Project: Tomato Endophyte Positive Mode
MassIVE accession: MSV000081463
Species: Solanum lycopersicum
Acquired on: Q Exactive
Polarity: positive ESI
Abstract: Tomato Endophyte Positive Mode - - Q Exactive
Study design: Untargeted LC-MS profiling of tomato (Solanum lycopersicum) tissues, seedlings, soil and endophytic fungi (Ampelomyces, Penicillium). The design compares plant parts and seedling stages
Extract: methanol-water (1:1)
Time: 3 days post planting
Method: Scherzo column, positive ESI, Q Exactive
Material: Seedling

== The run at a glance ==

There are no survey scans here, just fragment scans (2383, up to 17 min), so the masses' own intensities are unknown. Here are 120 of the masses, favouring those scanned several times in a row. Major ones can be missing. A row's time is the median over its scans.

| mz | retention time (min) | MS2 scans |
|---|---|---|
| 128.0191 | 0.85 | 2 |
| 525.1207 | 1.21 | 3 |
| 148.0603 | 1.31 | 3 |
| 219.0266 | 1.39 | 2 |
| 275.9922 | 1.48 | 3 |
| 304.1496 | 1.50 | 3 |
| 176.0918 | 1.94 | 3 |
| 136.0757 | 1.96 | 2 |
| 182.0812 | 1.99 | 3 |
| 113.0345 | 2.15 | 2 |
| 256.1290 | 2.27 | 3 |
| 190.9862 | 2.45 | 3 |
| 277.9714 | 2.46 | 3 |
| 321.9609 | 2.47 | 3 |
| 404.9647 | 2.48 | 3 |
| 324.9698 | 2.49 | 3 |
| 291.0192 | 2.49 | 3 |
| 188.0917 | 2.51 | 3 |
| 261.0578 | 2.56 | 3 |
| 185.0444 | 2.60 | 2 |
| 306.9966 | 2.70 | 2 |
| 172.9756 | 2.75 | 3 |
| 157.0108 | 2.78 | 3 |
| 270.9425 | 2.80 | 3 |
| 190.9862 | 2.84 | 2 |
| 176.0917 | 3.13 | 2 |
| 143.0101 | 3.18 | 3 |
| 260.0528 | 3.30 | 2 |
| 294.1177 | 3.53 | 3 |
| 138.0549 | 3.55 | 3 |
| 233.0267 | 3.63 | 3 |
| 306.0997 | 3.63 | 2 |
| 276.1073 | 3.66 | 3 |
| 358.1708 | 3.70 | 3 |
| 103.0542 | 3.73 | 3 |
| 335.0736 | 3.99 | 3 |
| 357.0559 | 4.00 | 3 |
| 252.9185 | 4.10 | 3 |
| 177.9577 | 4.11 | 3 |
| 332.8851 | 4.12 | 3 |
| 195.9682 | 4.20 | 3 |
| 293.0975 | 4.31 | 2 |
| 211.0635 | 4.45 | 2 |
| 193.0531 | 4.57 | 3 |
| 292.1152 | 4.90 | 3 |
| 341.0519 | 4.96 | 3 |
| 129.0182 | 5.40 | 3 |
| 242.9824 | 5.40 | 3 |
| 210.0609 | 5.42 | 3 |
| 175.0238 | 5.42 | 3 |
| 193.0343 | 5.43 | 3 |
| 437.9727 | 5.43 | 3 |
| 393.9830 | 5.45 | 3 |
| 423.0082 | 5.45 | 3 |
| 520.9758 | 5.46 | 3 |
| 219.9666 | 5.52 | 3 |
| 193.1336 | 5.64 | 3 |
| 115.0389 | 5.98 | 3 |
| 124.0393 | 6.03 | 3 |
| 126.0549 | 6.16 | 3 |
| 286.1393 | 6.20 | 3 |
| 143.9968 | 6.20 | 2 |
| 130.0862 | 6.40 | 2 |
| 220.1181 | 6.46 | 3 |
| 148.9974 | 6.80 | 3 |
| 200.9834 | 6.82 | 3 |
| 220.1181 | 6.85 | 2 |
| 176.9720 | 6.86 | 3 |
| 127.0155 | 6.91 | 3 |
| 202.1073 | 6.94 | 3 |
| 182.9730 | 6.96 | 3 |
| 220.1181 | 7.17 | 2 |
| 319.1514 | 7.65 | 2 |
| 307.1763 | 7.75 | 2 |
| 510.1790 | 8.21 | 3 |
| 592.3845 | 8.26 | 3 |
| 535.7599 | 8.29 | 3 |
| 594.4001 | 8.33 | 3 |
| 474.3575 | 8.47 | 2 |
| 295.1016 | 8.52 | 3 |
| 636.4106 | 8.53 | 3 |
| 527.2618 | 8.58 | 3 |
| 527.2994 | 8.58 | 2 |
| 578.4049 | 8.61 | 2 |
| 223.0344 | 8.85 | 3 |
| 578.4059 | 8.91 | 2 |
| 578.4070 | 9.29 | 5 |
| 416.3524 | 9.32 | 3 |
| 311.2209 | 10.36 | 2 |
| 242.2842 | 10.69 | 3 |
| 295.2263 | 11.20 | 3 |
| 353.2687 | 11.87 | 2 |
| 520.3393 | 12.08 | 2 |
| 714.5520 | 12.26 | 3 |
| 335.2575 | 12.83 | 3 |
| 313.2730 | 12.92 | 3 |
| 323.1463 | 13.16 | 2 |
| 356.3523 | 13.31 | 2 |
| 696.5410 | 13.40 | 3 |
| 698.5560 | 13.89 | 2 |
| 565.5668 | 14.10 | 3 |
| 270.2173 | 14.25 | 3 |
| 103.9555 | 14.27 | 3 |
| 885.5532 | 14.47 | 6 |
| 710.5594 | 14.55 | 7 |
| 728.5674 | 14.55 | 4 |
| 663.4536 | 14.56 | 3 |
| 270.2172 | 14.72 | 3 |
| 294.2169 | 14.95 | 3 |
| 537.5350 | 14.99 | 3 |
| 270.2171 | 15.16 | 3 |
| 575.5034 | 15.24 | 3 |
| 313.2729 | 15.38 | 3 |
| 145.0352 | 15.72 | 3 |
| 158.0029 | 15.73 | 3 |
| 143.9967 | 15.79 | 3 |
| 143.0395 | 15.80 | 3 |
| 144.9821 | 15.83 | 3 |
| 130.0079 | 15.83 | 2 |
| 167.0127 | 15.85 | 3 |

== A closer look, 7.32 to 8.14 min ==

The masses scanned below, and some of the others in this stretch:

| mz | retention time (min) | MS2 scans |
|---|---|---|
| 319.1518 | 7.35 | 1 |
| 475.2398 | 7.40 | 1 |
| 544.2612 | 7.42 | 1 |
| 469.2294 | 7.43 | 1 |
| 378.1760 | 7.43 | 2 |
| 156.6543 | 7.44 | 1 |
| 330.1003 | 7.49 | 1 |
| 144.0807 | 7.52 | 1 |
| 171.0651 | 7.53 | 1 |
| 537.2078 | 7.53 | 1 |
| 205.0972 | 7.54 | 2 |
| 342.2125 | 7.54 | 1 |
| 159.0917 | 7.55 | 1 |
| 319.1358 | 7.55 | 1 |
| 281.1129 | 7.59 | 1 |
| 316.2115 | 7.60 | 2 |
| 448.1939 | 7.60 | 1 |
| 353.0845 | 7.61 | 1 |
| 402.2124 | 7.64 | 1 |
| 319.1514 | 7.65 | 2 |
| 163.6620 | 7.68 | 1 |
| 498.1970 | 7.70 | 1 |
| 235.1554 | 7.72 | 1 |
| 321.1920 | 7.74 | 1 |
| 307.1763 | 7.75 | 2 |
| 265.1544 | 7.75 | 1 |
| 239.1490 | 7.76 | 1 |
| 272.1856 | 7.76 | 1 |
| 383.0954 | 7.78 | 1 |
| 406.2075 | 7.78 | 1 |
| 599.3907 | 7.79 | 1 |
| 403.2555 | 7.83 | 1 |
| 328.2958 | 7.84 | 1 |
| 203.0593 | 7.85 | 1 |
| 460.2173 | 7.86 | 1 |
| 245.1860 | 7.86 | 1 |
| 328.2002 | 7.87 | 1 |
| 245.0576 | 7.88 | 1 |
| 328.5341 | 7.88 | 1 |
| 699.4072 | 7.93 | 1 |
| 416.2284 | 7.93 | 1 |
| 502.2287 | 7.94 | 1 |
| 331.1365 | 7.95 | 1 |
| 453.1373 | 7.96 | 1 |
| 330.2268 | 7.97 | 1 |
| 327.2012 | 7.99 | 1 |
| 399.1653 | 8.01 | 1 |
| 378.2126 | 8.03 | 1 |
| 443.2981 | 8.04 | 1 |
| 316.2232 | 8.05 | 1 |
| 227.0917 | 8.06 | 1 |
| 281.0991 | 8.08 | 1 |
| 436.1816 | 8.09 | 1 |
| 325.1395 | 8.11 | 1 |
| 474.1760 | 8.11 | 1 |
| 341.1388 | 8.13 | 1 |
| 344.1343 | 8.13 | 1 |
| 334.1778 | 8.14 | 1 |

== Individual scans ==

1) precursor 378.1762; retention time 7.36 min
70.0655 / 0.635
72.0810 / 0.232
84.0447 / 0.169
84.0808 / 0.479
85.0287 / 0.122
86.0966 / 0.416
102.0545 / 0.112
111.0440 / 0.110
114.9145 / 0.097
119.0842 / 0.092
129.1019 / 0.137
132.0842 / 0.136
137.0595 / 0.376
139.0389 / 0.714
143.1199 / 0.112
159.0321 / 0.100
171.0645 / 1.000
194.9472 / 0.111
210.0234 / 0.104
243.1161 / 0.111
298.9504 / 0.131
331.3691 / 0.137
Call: Low-mass fragments fit 102.0545 C4H8NO2+, 86.0966 C5H12N+, 85.0287 C4H5O2+, 84.0808 C5H10N+, 84.0447 C4H6NO+, 72.0810 C4H10N+, 70.0655 C4H8N+. No confident formula. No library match.

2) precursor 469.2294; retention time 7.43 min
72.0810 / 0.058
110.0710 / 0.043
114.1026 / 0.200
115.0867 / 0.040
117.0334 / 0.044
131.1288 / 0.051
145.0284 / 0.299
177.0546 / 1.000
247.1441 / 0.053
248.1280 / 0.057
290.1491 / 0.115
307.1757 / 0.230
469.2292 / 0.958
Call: Likely formula C21H32N4O8 ([M+H]+, ion C21H33N4O8+). Estimated probability 0.99. Likely class: Cinnamic acids and derivatives.
Chance of each structure for C21H32N4O8 [M+H]+:
- 16% COc1cc(C=CC(=O)NCCCCN=C(N)N)ccc1OC1OC(CO)C(O)C(O)C1O (in silico)
- 84% something else
Assigned peaks:
- m/z 469.2292 C21H33N4O8+ precursor
- m/z 290.1491 C15H20N3O3+
- m/z 248.1280 C14H18NO3+
- m/z 247.1441 C14H19N2O2+
- m/z 177.0546 C10H9O3+
- m/z 145.0284 C9H5O2+
- m/z 131.1288 C5H15N4+
- m/z 117.0334 C8H5O+
- m/z 115.0867 C5H11N2O+
- m/z 114.1026 C5H12N3+
- m/z 110.0710 C5H8N3+
- m/z 72.0810 C4H10N+

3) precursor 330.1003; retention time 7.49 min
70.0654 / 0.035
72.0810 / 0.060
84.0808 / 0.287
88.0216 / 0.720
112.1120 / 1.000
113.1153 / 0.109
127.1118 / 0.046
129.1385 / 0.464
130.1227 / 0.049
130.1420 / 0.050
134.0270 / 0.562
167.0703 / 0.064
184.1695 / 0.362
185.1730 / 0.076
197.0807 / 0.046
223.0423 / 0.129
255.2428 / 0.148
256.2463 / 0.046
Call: Low-mass fragments fit 129.1385 C7H17N2+, 112.1120 C7H14N+, 84.0808 C5H10N+, 72.0810 C4H10N+. Tentative formulas, best first: C14H20NO6S+ 0.16. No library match.

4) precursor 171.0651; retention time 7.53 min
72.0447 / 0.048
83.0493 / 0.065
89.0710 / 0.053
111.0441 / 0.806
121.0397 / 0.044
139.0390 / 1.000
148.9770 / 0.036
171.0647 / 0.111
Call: Likely formula C8H10O4 ([M+H]+, ion C8H11O4+). Estimated probability 0.92.
Assigned peaks:
- m/z 171.0647 C8H11O4+ precursor
- m/z 139.0390 C7H7O3+ (loss of CH4O)
- m/z 111.0441 C6H7O2+ (loss of C2H4O2)
- m/z 83.0493 C5H7O+ (loss of C3H4O3)

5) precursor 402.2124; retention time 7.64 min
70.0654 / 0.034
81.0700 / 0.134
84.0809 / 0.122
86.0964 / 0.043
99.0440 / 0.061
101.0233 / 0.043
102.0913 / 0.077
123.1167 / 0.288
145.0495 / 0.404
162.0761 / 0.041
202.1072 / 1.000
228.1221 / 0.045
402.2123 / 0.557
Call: Likely formula C19H31NO8 ([M+H]+, ion C19H32NO8+). Estimated probability 0.97.
Chance of each structure for C19H31NO8 [M+H]+:
- 22% CC1(C)CC(OC(=O)CCC(=O)O)CC(C)(C)N1CCOC(=O)CCC(=O)O (in silico)
- 78% something else
Assigned peaks:
- m/z 402.2123 C19H32NO8+ precursor
- m/z 228.1221 C11H18NO4+
- m/z 202.1072 C9H16NO4+
- m/z 162.0761 C6H12NO4+
- m/z 145.0495 C6H9O4+
- m/z 123.1167 C9H15+
- m/z 102.0913 C5H12NO+
- m/z 101.0233 C4H5O3+
- m/z 99.0440 C5H7O2+
- m/z 86.0964 C5H12N+
- m/z 84.0809 C5H10N+
- m/z 81.0700 C6H9+

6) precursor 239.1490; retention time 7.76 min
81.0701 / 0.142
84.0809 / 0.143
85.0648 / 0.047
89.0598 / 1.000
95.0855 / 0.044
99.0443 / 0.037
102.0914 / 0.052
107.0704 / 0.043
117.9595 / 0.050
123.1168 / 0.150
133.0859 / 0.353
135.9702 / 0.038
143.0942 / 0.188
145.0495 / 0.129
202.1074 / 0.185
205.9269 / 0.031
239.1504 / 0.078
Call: Low-mass fragments fit 133.0859 C6H13O3+, 102.0914 C5H12NO+, 89.0598 C4H9O2+, 84.0809 C5H10N+. No confident formula. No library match.

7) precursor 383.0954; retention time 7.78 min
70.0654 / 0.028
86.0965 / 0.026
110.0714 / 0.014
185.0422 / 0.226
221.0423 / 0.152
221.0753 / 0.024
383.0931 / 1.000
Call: Precursor loses C6H10O5 to 221.0423. Low-mass fragments fit 86.0965 C5H12N+, 70.0654 C4H8N+. Tentative formulas, best first: C22H15N4OS+ 0.29. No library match.

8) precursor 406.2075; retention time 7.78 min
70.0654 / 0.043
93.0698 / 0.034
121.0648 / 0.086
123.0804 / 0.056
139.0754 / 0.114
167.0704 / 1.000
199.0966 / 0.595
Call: Tentative formulas, best first: C18H32NO9+ 0.88. Top candidate: [M+NH4]+ of C18H28O9. Assuming C18H32NO9+: fragments: 199.0966 C10H15O4+, 167.0704 C9H11O3+, 139.0754 C8H11O2+, 123.0804 C8H11O+, 121.0648 C8H9O+. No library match.

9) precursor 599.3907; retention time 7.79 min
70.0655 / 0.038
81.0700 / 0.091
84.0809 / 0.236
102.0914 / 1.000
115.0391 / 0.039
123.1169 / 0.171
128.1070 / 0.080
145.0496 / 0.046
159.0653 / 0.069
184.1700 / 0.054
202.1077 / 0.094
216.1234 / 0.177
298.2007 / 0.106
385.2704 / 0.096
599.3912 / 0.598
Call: Low-mass fragments fit 128.1070 C7H14NO+, 123.1169 C9H15+, 102.0914 C5H12NO+, 84.0809 C5H10N+, 81.0700 C6H9+. Tentative formulas, best first: C31H55N2O9+ 0.23. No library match.

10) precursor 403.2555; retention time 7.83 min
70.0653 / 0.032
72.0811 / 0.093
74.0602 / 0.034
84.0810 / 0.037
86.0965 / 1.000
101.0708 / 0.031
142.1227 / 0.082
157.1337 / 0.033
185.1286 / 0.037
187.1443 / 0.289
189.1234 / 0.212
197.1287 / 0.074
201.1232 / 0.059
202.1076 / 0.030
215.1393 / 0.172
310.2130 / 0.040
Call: Likely formula C18H34N4O6 ([M+H]+, ion C18H35N4O6+). Estimated probability 0.89.
Assigned peaks:
- m/z 215.1393 C10H19N2O3+
- m/z 201.1232 C9H17N2O3+
- m/z 197.1287 C10H17N2O2+
- m/z 189.1234 C8H17N2O3+
- m/z 187.1443 C9H19N2O2+
- m/z 142.1227 C8H16NO+
- m/z 86.0965 C5H12N+
- m/z 72.0811 C4H10N+

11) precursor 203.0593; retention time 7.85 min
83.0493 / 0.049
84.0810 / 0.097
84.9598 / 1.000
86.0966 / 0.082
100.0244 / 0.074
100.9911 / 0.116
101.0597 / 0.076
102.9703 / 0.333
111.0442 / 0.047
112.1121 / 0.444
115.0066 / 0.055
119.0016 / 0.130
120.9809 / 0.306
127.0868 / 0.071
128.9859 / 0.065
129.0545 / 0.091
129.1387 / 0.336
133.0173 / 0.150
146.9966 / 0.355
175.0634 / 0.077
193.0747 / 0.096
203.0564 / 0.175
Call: Probably not a sample metabolite as such: calcium adduct ion, CaC7H15O4+. Estimated probability 0.83.

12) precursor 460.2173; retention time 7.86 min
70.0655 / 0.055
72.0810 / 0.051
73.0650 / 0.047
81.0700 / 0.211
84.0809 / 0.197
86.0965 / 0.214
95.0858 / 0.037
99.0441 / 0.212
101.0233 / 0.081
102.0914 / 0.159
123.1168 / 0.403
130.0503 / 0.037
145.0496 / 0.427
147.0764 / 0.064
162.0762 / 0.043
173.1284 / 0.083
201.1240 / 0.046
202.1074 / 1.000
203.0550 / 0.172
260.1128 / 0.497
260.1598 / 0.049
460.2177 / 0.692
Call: Best ion formula, uncertain: C21H34NO10+. Estimated probability 0.58.
Chance of each structure for C21H33NO10 [M+H]+:
- 11% CC1(C)CC(OC(=O)CCC(=O)O)CC(C)(C)N1CCOC(=O)CCC(=O)OCC(=O)O (in silico)
- 89% something else
Assigned peaks:
- m/z 460.2177 C21H34NO10+ precursor
- m/z 260.1128 C11H18NO6+
- m/z 203.0550 C8H11O6+
- m/z 202.1074 C9H16NO4+
- m/z 162.0762 C6H12NO4+
- m/z 145.0496 C6H9O4+
- m/z 123.1168 C9H15+
- m/z 102.0914 C5H12NO+
- m/z 101.0233 C4H5O3+
- m/z 99.0441 C5H7O2+
- m/z 86.0965 C5H12N+
- m/z 84.0809 C5H10N+
- m/z 81.0700 C6H9+
- m/z 73.0650 C4H9O+
- m/z 72.0810 C4H10N+
- m/z 70.0655 C4H8N+

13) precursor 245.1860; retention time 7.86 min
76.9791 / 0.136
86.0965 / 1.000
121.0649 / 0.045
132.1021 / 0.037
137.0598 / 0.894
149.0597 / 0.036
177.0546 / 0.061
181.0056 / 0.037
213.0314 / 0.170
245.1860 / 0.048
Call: [M+H]+ of C12H24N2O3; a weak lead is Leucylleucine, CC(C)CC(N)C(=O)NC(CC(C)C)C(=O)O or something close to it. Some main peaks are unassigned, so the spectrum may be mixed.

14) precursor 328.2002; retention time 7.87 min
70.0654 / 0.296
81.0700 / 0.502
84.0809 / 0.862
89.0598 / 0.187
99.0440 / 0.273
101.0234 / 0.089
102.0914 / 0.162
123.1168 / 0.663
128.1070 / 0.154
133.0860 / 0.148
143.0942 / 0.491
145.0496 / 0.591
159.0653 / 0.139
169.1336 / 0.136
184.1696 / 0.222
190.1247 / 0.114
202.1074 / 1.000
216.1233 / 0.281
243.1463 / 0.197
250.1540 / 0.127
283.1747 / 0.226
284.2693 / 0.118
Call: Precursor loses C6H6 to 250.1540. Low-mass fragments fit 169.1336 C9H17N2O+, 133.0860 C6H13O3+, 123.1168 C9H15+, 102.0914 C5H12NO+, 101.0234 C4H5O3+, 99.0440 C5H7O2+, 89.0598 C4H9O2+, 84.0809 C5H10N+, 81.0700 C6H9+, 70.0654 C4H8N+. No confident formula. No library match.

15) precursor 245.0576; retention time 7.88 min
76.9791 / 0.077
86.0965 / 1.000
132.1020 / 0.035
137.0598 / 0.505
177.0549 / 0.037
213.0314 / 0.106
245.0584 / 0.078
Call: Precursor loses CH4O to 213.0314. Low-mass fragments fit 86.0965 C5H12N+. No confident formula. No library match.

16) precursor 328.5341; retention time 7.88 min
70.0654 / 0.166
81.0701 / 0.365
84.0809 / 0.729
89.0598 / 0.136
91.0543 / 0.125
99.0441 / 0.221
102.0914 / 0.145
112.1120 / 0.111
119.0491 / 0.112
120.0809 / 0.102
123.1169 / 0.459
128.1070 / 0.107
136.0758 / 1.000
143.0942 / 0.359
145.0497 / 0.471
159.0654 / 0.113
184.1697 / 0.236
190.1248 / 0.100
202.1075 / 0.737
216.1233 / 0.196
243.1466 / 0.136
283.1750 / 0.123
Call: Low-mass fragments fit 123.1169 C9H15+, 120.0809 C8H10N+, 112.1120 C7H14N+, 102.0914 C5H12NO+, 99.0441 C5H7O2+, 91.0543 C7H7+, 89.0598 C4H9O2+, 84.0809 C5H10N+, 81.0701 C6H9+, 70.0654 C4H8N+. No confident formula. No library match.

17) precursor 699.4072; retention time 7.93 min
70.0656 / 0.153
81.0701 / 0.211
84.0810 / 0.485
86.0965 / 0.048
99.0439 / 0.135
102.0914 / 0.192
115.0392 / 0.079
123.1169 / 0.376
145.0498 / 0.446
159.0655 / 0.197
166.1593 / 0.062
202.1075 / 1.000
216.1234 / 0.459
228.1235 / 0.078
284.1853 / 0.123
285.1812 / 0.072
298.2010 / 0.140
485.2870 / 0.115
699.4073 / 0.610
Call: Low-mass fragments fit 166.1593 C11H20N+, 123.1169 C9H15+, 115.0392 C5H7O3+, 102.0914 C5H12NO+, 84.0810 C5H10N+, 81.0701 C6H9+, 70.0656 C4H8N+. Tentative formulas, best first: C35H59N2O12+ 0.10. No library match.

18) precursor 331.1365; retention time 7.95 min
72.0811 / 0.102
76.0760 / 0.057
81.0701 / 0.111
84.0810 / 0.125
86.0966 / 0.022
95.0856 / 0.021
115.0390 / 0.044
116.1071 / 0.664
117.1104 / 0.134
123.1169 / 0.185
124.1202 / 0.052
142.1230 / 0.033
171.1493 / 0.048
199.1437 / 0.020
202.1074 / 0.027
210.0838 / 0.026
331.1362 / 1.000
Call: Low-mass fragments fit 123.1169 C9H15+, 116.1071 C6H14NO+, 115.0390 C5H7O3+, 84.0810 C5H10N+, 81.0701 C6H9+, 76.0760 C3H10NO+, 72.0811 C4H10N+. No confident formula. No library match.

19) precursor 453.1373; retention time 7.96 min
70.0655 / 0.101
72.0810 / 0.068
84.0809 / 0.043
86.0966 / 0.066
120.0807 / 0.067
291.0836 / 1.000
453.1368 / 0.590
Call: Precursor loses C6H10O5 to 291.0836. Low-mass fragments fit 120.0807 C8H10N+, 86.0966 C5H12N+, 72.0810 C4H10N+, 70.0655 C4H8N+. Tentative formulas, best first: C15H26N4O10P+ 0.26; C26H21N4O2S+ 0.10. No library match.

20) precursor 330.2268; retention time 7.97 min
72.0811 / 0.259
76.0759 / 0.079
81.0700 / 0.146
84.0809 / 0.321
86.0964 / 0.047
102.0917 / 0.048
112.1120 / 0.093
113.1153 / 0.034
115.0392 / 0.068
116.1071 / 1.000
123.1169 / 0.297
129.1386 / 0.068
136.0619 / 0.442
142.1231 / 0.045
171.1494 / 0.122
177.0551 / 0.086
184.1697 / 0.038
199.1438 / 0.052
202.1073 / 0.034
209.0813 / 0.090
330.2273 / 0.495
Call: Likely formula C17H31NO5 ([M+H]+, ion C17H32NO5+). A better scan would help confirm this. Estimated probability 0.89.
Chance of each structure for C17H31NO5 [M+H]+:
- 8% COCCN1C(C)(C)CC(OC(=O)CCCC(=O)O)CC1(C)C (in silico)
- 6% COCCN1C(C)(C)CC(OC(=O)CCC(=O)OC)CC1(C)C (in silico)
- 86% something else
Assigned peaks:
- m/z 330.2273 C17H32NO5+ precursor
- m/z 177.0551 C10H9O3+
- m/z 142.1231 C8H16NO+
- m/z 123.1169 C9H15+
- m/z 116.1071 C6H14NO+
- m/z 115.0392 C5H7O3+
- m/z 112.1120 C7H14N+
- m/z 102.0917 C5H12NO+
- m/z 86.0964 C5H12N+
- m/z 84.0809 C5H10N+
- m/z 81.0700 C6H9+
- m/z 76.0759 C3H10NO+
- m/z 72.0811 C4H10N+

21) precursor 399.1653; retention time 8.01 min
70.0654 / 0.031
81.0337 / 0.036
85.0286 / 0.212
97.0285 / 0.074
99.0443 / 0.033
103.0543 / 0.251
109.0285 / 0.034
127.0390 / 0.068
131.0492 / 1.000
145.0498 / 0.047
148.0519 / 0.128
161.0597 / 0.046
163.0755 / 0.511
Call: [M+H-H2O]+ of C19H28O10; a weak lead is COc1cc(C=CCO)ccc1OC(CO)COC1OC(CO)C(O)C(O)C1O or something close to it. Estimated probability 0.50.
Chance of each structure for C19H28O10 [M+H-H2O]+:
- 14% COc1cc(C=CCO)ccc1OC(CO)COC1OC(CO)C(O)C(O)C1O
- 4% COc1cc(C=CCOC(CO)COC2OC(CO)C(O)C(O)C2O)ccc1O
- 82% something else
Assigned peaks:
- m/z 163.0755 C10H11O2+
- m/z 161.0597 C10H9O2+
- m/z 148.0519 C9H8O2+•
- m/z 145.0498 C6H9O4+
- m/z 131.0492 C9H7O+
- m/z 127.0390 C6H7O3+
- m/z 103.0543 C8H7+
- m/z 97.0285 C5H5O2+
- m/z 85.0286 C4H5O2+

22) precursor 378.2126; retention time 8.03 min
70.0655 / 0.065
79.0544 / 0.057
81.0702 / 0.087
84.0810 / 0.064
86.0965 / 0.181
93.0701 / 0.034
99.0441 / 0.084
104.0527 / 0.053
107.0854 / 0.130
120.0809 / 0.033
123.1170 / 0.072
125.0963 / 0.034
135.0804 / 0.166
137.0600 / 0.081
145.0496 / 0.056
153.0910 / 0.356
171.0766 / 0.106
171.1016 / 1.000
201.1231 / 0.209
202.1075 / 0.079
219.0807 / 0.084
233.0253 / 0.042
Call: Low-mass fragments fit 171.0766 C7H11N2O3+, 123.1170 C9H15+, 107.0854 C8H11+, 99.0441 C5H7O2+, 86.0965 C5H12N+, 84.0810 C5H10N+, 81.0702 C6H9+, 79.0544 C6H7+, 70.0655 C4H8N+. Tentative formulas, best first: C18H28N5O4+ 0.09. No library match.

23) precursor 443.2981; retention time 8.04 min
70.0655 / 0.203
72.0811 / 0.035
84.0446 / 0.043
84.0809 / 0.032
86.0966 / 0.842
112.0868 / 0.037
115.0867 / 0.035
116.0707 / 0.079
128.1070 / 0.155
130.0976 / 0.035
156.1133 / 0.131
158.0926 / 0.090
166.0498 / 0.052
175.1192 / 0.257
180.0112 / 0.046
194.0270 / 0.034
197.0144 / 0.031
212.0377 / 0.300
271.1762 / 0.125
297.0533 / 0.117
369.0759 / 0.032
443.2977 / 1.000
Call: Likely formula C20H38N6O5 ([M+H]+, ion C20H39N6O5+). Estimated probability 0.92.
Assigned peaks:
- m/z 443.2977 C20H39N6O5+ precursor
- m/z 271.1762 C12H23N4O3+
- m/z 175.1192 C6H15N4O2+
- m/z 166.0498 C8H8NO3+
- m/z 158.0926 C6H12N3O2+
- m/z 156.1133 C7H14N3O+
- m/z 130.0976 C5H12N3O+
- m/z 128.1070 C7H14NO+
- m/z 116.0707 C5H10NO2+
- m/z 115.0867 C5H11N2O+
- m/z 112.0868 C5H10N3+
- m/z 86.0966 C5H12N+
- m/z 84.0446 C4H6NO+
- m/z 72.0811 C4H10N+
- m/z 70.0655 C4H8N+

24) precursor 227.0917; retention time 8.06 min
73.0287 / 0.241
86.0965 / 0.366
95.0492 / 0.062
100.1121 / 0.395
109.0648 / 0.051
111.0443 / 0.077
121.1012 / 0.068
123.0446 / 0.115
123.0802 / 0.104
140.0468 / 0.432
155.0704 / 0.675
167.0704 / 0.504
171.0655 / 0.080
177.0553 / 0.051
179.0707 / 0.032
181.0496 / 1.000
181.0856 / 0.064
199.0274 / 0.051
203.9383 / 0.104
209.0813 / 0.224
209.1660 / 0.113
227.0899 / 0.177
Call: Precursor loses H2O to 209.0813, C2H6O to 181.0496, C2H4O2 to 167.0704. Low-mass fragments fit 155.0704 C8H11O3+, 123.0446 C7H7O2+, 121.1012 C9H13+, 111.0443 C6H7O2+, 95.0492 C6H7O+, 73.0287 C3H5O2+. No confident formula. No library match.

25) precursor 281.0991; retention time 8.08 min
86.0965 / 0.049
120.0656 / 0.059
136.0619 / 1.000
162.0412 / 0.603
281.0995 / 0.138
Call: [M+H]+ of C10H12N6O4; best candidate, uncertain: 3-hydroxy-2-(7H-purin-6-ylcarbamoylamino)butanoic acid, CC(O)C(NC(=O)Nc1ncnc2nc[nH]c12)C(=O)O. Estimated probability 0.66.
Chance of each structure for C10H12N6O4 [M+H]+:
- 66% 3-hydroxy-2-(7H-purin-6-ylcarbamoylamino)butanoic acid, CC(O)C(NC(=O)Nc1ncnc2nc[nH]c12)C(=O)O
- 34% something else
Assigned peaks:
- m/z 281.0995 C10H13N6O4+ precursor
- m/z 162.0412 C6H4N5O+
- m/z 136.0619 C5H6N5+
- m/z 120.0656 C4H10NO3+

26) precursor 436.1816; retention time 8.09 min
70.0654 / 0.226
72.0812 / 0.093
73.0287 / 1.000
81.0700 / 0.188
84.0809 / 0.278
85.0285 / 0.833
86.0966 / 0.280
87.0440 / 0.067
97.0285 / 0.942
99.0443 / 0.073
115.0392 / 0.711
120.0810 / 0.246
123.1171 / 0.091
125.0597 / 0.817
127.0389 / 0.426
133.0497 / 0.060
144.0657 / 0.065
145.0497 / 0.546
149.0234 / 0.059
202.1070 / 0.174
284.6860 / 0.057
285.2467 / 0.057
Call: Ion formula C18H30NO11+; adduct and structure open. Estimated probability 1.00.
Assigned peaks:
- m/z 202.1070 C9H16NO4+
- m/z 149.0234 C8H5O3+
- m/z 145.0497 C6H9O4+
- m/z 133.0497 C5H9O4+
- m/z 127.0389 C6H7O3+
- m/z 125.0597 C7H9O2+
- m/z 123.1171 C9H15+
- m/z 115.0392 C5H7O3+
- m/z 99.0443 C5H7O2+
- m/z 97.0285 C5H5O2+
- m/z 87.0440 C4H7O2+
- m/z 85.0285 C4H5O2+
- m/z 81.0700 C6H9+
- m/z 73.0287 C3H5O2+

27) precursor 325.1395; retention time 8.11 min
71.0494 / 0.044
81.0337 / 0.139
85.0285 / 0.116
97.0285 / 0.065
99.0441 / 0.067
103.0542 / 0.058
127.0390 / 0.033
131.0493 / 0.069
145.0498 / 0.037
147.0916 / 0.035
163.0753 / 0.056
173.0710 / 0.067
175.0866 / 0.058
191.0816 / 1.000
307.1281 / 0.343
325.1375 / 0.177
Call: [M+H]+ of C15H20N2O6, probably Quinoxalinedione + 2Methyl +, Cc1cc2[nH]c(=O)c(=O)n(CC(O)C(O)C(O)CO)c2cc1C. Estimated probability 0.81.
Chance of each structure for C15H20N2O6 [M+H]+:
- 81% Quinoxalinedione + 2Methyl +, Cc1cc2[nH]c(=O)c(=O)n(CC(O)C(O)C(O)CO)c2cc1C
- 19% something else
Assigned peaks:
- m/z 325.1375 C15H21N2O6+ precursor
- m/z 307.1281 C15H19N2O5+ (loss of H2O)
- m/z 191.0816 C10H11N2O2+ (*n1c(=O)c(=O)[nH]c2cc(C)c(C)cc21)
- m/z 175.0866 C10H11N2O+
- m/z 173.0710 C10H9N2O+
- m/z 163.0753 C10H11O2+
- m/z 131.0493 C9H7O+
- m/z 103.0542 C8H7+
- m/z 99.0441 C5H7O2+
- m/z 97.0285 C5H5O2+
- m/z 85.0285 C4H5O2+
- m/z 81.0337 C5H5O+
- m/z 71.0494 C4H7O+

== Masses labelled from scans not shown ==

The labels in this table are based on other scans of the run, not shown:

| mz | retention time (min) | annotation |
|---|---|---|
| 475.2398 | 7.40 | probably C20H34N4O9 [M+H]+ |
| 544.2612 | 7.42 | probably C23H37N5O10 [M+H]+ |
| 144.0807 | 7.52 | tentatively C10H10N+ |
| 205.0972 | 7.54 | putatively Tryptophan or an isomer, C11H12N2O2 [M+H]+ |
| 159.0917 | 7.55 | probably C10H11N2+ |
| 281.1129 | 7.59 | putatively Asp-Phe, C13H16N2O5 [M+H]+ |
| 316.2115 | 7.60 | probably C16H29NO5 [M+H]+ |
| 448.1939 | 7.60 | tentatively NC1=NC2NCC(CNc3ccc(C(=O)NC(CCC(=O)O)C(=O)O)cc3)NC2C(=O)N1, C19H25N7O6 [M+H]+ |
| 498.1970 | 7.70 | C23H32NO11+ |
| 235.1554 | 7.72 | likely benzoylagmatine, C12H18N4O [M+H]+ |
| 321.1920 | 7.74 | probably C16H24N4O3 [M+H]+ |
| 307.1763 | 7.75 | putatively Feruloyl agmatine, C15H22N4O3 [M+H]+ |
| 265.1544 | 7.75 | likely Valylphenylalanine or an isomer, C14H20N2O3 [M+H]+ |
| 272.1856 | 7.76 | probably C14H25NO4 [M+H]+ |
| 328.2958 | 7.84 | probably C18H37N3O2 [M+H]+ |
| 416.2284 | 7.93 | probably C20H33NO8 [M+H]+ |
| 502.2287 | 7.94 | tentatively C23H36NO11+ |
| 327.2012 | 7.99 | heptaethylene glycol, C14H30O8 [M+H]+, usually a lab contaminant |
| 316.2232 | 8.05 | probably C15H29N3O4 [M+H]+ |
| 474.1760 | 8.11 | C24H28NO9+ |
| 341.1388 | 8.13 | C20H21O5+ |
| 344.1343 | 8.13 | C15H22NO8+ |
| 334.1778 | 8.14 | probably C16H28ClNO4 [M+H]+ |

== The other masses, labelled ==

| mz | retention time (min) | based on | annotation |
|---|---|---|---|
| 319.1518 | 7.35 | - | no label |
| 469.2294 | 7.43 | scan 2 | probably C21H32N4O8 [M+H]+ |
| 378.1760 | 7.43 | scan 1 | no label |
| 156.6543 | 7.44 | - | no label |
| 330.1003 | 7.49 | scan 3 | no label |
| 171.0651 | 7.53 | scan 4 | probably C8H10O4 [M+H]+ |
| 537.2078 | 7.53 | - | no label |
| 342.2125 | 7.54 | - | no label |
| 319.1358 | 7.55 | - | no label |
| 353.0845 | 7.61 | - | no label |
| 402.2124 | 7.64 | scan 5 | probably C19H31NO8 [M+H]+ |
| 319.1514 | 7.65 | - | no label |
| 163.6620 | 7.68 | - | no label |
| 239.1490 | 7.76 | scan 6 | no label |
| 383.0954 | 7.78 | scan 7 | no label |
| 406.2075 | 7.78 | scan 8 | no label |
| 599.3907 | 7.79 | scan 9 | no label |
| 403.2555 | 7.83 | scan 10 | probably C18H34N4O6 [M+H]+ |
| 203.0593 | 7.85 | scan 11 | probably a calcium adduct ion |
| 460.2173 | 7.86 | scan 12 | tentatively C21H34NO10+ |
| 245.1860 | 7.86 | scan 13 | tentatively Leucylleucine or an isomer, C12H24N2O3 [M+H]+ (the spectrum may be mixed) |
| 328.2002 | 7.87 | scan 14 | no label |
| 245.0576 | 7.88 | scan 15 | no label |
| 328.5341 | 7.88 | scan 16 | no label |
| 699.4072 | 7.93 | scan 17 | no label |
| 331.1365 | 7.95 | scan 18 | no label |
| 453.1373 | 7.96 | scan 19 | no label |
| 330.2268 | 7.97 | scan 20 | probably C17H31NO5 [M+H]+ |
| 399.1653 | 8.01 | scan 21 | tentatively COc1cc(C=CCO)ccc1OC(CO)COC1OC(CO)C(O)C(O)C1O or an isomer, C19H28O10 [M+H-H2O]+ |
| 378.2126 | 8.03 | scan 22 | no label |
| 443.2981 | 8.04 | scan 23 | probably C20H38N6O5 [M+H]+ |
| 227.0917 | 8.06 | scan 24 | no label |
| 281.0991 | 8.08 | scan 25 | tentatively 3-hydroxy-2-(7H-purin-6-ylcarbamoylamino)butanoic acid, C10H12N6O4 [M+H]+ |
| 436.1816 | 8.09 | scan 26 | C18H30NO11+ |
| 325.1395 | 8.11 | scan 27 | likely Quinoxalinedione + 2Methyl +, C15H20N2O6 [M+H]+ |